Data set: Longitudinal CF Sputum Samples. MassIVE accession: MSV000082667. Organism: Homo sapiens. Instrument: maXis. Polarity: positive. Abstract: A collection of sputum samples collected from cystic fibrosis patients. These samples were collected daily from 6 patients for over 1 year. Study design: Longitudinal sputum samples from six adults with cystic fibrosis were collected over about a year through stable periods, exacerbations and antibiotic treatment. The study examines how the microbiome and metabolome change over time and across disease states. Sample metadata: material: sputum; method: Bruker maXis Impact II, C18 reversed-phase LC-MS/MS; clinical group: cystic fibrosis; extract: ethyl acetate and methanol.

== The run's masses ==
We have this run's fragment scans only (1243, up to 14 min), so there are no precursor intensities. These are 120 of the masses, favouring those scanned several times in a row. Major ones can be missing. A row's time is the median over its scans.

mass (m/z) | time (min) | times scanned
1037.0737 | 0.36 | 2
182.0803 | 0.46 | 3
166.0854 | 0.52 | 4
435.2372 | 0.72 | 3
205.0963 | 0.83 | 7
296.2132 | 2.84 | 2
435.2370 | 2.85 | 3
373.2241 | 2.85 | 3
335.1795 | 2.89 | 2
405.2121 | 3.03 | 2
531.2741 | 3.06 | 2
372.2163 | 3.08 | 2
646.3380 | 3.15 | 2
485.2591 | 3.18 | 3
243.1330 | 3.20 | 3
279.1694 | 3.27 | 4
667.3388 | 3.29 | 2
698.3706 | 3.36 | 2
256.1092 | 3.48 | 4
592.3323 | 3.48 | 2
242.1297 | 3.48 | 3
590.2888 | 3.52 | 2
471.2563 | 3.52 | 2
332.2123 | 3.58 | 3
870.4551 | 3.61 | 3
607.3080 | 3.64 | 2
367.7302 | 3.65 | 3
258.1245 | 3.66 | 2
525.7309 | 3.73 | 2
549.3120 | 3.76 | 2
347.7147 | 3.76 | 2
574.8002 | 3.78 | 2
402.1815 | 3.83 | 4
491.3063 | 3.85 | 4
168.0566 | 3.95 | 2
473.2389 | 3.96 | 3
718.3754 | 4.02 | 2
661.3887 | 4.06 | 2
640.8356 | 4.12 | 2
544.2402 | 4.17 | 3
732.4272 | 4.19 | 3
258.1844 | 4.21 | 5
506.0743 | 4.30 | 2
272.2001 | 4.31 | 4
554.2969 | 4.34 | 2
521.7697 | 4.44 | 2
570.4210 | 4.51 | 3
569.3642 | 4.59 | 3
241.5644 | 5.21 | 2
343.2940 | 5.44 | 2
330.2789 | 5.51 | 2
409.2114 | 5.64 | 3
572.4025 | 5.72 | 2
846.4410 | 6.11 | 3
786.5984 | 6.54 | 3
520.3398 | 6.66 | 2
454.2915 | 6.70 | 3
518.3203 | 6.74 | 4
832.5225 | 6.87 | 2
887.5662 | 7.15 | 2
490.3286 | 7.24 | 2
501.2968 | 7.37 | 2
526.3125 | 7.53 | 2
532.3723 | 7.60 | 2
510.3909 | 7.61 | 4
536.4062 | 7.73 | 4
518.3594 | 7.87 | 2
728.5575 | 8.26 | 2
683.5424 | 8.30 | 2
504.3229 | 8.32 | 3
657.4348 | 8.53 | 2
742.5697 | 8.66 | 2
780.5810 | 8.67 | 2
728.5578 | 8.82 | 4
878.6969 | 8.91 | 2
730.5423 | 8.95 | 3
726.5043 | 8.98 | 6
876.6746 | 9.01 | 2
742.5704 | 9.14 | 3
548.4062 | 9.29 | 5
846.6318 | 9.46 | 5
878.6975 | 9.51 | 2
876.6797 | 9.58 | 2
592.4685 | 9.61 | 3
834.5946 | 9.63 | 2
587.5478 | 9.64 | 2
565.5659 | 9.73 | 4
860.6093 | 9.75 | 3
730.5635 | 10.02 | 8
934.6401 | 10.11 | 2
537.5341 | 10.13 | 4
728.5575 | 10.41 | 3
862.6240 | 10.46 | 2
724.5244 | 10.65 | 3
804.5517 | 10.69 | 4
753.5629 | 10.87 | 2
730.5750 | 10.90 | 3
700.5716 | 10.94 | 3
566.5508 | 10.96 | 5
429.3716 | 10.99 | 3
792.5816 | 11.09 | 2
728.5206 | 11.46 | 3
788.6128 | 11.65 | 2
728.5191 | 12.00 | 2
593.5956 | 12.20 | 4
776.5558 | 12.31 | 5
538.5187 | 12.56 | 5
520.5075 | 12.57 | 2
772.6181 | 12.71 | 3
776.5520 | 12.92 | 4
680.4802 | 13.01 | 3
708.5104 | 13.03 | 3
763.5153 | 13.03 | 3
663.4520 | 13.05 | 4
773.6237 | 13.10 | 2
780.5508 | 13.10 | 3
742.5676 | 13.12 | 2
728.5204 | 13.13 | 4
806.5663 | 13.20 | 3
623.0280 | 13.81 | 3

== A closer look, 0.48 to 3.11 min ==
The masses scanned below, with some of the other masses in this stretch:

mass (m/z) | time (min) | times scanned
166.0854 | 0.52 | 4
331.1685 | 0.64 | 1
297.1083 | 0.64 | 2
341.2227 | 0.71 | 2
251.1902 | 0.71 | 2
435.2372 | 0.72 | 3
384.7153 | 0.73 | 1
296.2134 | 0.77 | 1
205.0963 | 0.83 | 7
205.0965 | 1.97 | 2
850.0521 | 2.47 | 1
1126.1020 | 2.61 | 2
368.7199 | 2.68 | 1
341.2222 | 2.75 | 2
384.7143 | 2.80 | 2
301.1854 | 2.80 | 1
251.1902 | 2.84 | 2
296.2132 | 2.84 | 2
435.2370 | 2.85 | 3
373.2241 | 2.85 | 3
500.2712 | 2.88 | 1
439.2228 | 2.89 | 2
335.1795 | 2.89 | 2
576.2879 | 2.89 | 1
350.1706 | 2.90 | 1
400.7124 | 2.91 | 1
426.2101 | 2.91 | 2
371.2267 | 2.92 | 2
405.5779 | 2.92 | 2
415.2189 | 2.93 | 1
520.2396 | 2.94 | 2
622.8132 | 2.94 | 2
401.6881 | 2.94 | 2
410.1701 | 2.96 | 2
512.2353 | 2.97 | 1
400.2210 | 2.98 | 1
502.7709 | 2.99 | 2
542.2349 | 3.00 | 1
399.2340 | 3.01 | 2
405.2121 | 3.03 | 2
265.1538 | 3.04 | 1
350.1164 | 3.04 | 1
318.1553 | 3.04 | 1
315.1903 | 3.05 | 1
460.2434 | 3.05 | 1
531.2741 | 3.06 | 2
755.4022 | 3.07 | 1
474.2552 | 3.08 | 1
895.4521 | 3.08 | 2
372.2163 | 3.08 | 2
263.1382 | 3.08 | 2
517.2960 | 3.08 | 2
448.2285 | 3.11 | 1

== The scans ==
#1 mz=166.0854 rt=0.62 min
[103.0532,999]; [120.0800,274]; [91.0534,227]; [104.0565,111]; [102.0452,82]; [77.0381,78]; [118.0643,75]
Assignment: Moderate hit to Phenylalanine, NC(Cc1ccccc1)C(=O)O; C9H11NO2 as [M+H]+. The formula is firmer than the structure.
Peak formulas, by exact mass: 77.0381 C6H5+; 91.0534 C7H7+; 103.0532 C8H7+; 118.0643 C8H8N+; 120.0800 C8H10N+

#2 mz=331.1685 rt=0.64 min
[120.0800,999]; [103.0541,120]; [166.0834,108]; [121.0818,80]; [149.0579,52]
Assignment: Ion formula probably C14H24N3O6+. The selected precursor is its M+1 isotope peak.

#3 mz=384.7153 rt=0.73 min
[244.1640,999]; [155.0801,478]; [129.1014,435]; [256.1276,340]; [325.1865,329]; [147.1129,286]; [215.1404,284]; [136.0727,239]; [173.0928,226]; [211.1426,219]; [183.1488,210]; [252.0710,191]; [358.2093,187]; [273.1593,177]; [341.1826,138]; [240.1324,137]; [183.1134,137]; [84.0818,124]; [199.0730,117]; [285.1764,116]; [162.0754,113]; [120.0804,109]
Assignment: Low-mass fragments fit 129.1014 C6H13N2O+, 120.0804 C8H10N+.

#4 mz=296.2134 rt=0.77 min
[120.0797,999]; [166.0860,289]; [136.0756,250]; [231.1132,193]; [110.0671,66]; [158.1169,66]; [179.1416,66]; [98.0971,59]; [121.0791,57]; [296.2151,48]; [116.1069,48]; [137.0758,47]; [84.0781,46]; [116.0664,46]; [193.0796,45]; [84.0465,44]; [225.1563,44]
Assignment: Low-mass fragments fit 120.0797 C8H10N+. Commonly read as 120.0797 (phenylalanine immonium), though other structures fit.

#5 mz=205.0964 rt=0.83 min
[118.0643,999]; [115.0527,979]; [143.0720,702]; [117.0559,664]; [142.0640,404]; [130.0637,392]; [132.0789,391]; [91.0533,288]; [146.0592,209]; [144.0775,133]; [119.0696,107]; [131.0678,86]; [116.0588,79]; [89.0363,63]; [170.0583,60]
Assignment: Level 2: Tryptophan | C11H12N2O2 | [M+H]+ | NC(Cc1c[nH]c2ccccc12)C(=O)O.
Peak formulas, by exact mass: 91.0533 C7H7+; 115.0527 C9H7+; 117.0559 C8H7N+•; 118.0643 C8H8N+; 130.0637 C9H8N+ indolylmethyl (quinolinium); 142.0640 C10H8N+; 143.0720 C10H9N+•; 146.0592 C9H8NO+; 170.0583 C11H8NO+

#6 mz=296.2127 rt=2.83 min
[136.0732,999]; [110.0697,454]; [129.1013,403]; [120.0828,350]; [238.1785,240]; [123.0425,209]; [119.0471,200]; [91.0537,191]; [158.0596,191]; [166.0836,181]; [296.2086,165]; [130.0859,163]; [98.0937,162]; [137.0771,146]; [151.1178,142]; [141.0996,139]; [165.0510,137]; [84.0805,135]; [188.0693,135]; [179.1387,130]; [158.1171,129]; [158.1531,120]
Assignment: Low-mass fragments fit 91.0537 C7H7+, 84.0805 C5H10N+. Commonly read as 91.0537 (benzyl or tropylium), though other structures fit.

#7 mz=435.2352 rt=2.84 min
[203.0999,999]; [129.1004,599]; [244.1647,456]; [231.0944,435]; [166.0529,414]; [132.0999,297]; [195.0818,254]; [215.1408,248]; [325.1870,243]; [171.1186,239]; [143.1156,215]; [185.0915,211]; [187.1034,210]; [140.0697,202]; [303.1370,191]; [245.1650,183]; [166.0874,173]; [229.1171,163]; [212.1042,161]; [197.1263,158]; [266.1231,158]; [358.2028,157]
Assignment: Low-mass fragments fit 140.0697 C7H10NO2+.

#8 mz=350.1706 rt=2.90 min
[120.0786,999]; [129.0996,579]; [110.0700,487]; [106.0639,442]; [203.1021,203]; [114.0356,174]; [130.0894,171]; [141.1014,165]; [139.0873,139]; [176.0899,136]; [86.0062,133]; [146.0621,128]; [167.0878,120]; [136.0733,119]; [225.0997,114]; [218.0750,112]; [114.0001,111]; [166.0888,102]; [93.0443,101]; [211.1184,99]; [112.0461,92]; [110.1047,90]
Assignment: Low-mass fragments fit 141.1014 C7H13N2O+, 110.0700 C5H8N3+, 106.0639 C7H8N+, 93.0443 C5H5N2+. Commonly read as 110.0700 (histidine immonium), though other structures fit.

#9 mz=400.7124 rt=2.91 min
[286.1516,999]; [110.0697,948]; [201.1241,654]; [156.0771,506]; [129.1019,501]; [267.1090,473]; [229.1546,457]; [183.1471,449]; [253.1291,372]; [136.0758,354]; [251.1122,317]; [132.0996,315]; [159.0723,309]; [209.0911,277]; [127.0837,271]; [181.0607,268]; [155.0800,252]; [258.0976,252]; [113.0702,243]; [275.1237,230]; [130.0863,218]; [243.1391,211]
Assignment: Low-mass fragments fit 129.1019 C6H13N2O+, 113.0702 C5H9N2O+.

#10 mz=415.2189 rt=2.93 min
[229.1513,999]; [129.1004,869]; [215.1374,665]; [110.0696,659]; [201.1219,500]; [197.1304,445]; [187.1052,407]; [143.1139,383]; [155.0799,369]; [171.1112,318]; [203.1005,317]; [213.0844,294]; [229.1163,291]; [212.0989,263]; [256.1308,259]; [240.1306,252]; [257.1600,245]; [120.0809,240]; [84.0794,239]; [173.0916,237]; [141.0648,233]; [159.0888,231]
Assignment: Low-mass fragments fit 141.0648 C6H9N2O2+.

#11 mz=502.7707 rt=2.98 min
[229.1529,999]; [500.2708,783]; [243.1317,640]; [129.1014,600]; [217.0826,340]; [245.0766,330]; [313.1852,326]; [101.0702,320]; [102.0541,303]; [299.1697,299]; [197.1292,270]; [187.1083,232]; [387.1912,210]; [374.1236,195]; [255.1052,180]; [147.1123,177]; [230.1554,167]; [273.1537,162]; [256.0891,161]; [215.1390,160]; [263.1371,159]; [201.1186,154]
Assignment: Low-mass fragments fit 147.1123 C6H15N2O2+, 129.1014 C6H13N2O+, 102.0541 C4H8NO2+, 101.0702 C4H9N2O+.

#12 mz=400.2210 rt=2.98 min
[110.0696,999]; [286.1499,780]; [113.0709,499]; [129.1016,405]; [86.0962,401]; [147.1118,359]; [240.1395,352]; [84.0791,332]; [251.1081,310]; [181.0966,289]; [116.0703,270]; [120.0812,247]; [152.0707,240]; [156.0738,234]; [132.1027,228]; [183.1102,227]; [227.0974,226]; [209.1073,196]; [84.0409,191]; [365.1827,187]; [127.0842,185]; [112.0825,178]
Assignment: Neutral losses: H2O + NH3 to 365.1827. Low-mass fragments fit 147.1118 C6H15N2O2+, 129.1016 C6H13N2O+, 116.0703 C5H10NO2+, 113.0709 C5H9N2O+, 86.0962 C5H12N+. Commonly read as 86.0962 (leucine or isoleucine immonium), though other structures fit.

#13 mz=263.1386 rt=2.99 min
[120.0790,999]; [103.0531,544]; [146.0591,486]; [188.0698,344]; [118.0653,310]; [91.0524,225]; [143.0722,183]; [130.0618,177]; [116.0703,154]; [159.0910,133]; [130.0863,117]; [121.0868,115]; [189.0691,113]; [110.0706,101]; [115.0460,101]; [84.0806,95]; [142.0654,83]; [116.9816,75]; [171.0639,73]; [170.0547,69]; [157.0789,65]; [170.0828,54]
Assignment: C14H19N2O3+; most likely C14H18N2O3 as [M+H]+. No structure assigned.
Peak formulas, by exact mass: 84.0806 C5H10N+; 103.0531 C8H7+; 116.0703 C5H10NO2+; 118.0653 C8H8N+; 130.0863 C6H12NO2+; 143.0722 C10H9N+•; 146.0591 C9H8NO+; 159.0910 C10H11N2+; 188.0698 C11H10NO2+

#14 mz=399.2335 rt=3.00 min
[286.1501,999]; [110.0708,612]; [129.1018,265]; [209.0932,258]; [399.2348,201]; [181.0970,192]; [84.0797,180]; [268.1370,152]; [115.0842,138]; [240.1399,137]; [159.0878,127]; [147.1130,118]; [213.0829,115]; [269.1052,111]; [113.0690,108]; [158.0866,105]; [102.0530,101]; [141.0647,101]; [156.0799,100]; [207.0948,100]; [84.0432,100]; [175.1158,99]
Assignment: C17H31N6O5+; most likely C17H30N6O5 as [M+H]+. No structure assigned. This scan alone may not settle the call.
Peak formulas, by exact mass: 84.0432 C4H6NO+; 84.0797 C5H10N+; 110.0708 C5H8N3+; 129.1018 C6H13N2O+; 141.0647 C6H9N2O2+; 156.0799 C11H10N+; 181.0970 C9H13N2O2+; 209.0932 C13H11N3+•; 286.1501 C11H20N5O4+; 399.2348 C17H31N6O5+ precursor

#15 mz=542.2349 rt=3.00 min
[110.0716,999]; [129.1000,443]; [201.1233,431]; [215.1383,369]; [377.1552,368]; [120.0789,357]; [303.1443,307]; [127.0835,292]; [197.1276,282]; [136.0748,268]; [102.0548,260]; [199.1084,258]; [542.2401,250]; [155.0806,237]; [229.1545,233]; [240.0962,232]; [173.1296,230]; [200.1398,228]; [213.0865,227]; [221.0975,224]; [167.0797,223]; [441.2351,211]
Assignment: Low-mass fragments fit 155.0806 C7H11N2O2+, 136.0748 C8H10NO+, 102.0548 C4H8NO2+. Commonly read as 136.0748 (tyrosine immonium), though other structures fit.

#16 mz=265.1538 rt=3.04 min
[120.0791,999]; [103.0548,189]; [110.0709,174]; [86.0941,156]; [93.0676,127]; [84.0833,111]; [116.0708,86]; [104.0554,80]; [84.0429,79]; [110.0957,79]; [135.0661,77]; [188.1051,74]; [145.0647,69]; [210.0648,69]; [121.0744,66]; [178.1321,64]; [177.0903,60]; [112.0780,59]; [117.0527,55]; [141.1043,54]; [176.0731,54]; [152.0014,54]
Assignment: C14H21N2O3+; most likely C14H20N2O3 as [M+H]+. No structure assigned. Likely class: Carboxylic acids and derivatives.
Peak formulas, by exact mass: 84.0429 C4H6NO+; 110.0957 C7H12N+; 116.0708 C5H10NO2+; 120.0791 C8H10N+; 121.0744 C7H9N2+; 145.0647 C10H9O+; 177.0903 C11H13O2+; 188.1051 C12H14NO+

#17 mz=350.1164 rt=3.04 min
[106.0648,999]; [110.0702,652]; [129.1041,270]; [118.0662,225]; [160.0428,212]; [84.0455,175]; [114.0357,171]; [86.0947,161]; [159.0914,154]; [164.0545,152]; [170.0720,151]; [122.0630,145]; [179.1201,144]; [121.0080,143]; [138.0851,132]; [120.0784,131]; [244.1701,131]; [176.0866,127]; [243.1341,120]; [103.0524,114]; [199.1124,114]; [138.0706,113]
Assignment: Tentatively Ampicillin, CC1(C)SC2C(NC(=O)C(N)c3ccccc3)C(=O)N2C1C(=O)O or a related isomer (C16H19N3O4S, [M+H]+). Likely class: Lactams.
Peak formulas, by exact mass: 106.0648 C7H8N+; 110.0702 C5H8N3+; 114.0357 C5H8NS+; 122.0630 C4H12NOS+; 159.0914 C10H11N2+; 170.0720 C12H10O+•

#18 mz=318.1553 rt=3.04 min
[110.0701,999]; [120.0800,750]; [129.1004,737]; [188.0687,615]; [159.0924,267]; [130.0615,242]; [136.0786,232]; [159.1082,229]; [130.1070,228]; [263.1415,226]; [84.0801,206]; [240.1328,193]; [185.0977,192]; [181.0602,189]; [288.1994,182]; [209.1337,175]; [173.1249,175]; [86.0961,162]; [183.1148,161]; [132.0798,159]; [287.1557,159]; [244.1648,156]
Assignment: Candidate ion formulas, none certain: C15H20N5O3+, score 0.16. Low-mass fragments fit 132.0798 C9H10N+, 120.0800 C8H10N+, 110.0701 C5H8N3+, 86.0961 C5H12N+, 84.0801 C5H10N+. Commonly read as 120.0800 (phenylalanine immonium), 110.0701 (histidine immonium), 86.0961 (leucine or isoleucine immonium), though other structures fit.

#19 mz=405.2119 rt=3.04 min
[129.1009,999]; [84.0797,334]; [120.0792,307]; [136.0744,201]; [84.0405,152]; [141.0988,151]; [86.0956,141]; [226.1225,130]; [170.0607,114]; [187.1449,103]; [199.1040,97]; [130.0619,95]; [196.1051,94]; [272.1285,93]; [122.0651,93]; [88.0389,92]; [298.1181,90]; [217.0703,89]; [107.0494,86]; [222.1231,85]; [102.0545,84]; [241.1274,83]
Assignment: Ion formula probably C20H29N4O5+.
Peak formulas, by exact mass: 84.0797 C5H10N+; 86.0956 C5H12N+; 88.0389 C3H6NO2+; 102.0545 C4H8NO2+; 107.0494 C7H7O+; 120.0792 C8H10N+; 129.1009 C6H13N2O+; 136.0744 C8H10NO+; 217.0703 C10H9N4O2+; 222.1231 C11H16N3O2+; 241.1274 C10H17N4O3+

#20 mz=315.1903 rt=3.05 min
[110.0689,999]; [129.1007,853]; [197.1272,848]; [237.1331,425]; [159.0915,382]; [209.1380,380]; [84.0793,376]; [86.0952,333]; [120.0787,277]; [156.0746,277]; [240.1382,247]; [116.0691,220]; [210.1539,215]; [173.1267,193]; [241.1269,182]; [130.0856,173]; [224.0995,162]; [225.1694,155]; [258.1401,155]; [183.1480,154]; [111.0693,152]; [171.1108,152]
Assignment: Ion formula probably C15H27N2O5+. This scan alone may not settle the call.

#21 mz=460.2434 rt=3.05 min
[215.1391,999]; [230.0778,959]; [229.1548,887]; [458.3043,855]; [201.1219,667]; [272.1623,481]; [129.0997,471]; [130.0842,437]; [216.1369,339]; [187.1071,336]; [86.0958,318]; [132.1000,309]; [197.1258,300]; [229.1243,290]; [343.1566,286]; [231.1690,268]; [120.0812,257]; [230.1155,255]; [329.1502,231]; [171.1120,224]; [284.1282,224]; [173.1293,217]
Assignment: Low-mass fragments fit 171.1120 C8H15N2O2+, 86.0958 C5H12N+.

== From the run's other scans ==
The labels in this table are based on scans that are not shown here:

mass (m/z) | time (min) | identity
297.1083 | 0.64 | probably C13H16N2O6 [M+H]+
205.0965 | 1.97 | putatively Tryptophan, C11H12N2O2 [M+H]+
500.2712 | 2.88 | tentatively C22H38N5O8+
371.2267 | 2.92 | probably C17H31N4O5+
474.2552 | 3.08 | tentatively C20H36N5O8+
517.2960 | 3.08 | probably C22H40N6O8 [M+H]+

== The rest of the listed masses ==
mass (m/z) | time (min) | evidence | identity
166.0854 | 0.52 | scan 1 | tentatively Phenylalanine or an isomer, C9H11NO2 [M+H]+
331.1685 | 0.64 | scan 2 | perhaps an isotope peak of C14H24N3O6+
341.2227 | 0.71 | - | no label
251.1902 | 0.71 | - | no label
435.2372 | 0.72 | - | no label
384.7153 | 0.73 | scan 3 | no label
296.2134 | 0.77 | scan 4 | no label
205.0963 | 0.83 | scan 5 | putatively Tryptophan, C11H12N2O2 [M+H]+
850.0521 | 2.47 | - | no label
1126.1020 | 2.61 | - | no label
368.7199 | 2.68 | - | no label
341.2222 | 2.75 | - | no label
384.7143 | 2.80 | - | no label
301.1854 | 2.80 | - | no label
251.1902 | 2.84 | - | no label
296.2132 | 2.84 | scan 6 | no label
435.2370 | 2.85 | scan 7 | no label
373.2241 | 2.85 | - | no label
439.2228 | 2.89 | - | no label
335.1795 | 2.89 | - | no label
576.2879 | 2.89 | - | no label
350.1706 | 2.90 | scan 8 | no label
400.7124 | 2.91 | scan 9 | no label
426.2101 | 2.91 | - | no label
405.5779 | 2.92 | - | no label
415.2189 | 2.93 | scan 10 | no label
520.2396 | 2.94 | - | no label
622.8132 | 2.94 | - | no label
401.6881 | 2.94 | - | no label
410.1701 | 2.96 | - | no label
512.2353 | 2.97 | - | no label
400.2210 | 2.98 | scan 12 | no label
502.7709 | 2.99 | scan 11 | no label
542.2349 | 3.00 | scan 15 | no label
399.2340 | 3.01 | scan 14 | probably C17H30N6O5 [M+H]+
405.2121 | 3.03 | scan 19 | tentatively C20H29N4O5+
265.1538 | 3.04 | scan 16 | probably C14H20N2O3 [M+H]+
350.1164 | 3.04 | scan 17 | tentatively Ampicillin or an isomer, C16H19N3O4S [M+H]+
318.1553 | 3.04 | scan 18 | no label
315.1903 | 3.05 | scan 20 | tentatively C15H27N2O5+
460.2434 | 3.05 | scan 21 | no label
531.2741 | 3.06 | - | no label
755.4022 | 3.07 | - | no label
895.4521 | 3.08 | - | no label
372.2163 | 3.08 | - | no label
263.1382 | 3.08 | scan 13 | probably C14H18N2O3 [M+H]+
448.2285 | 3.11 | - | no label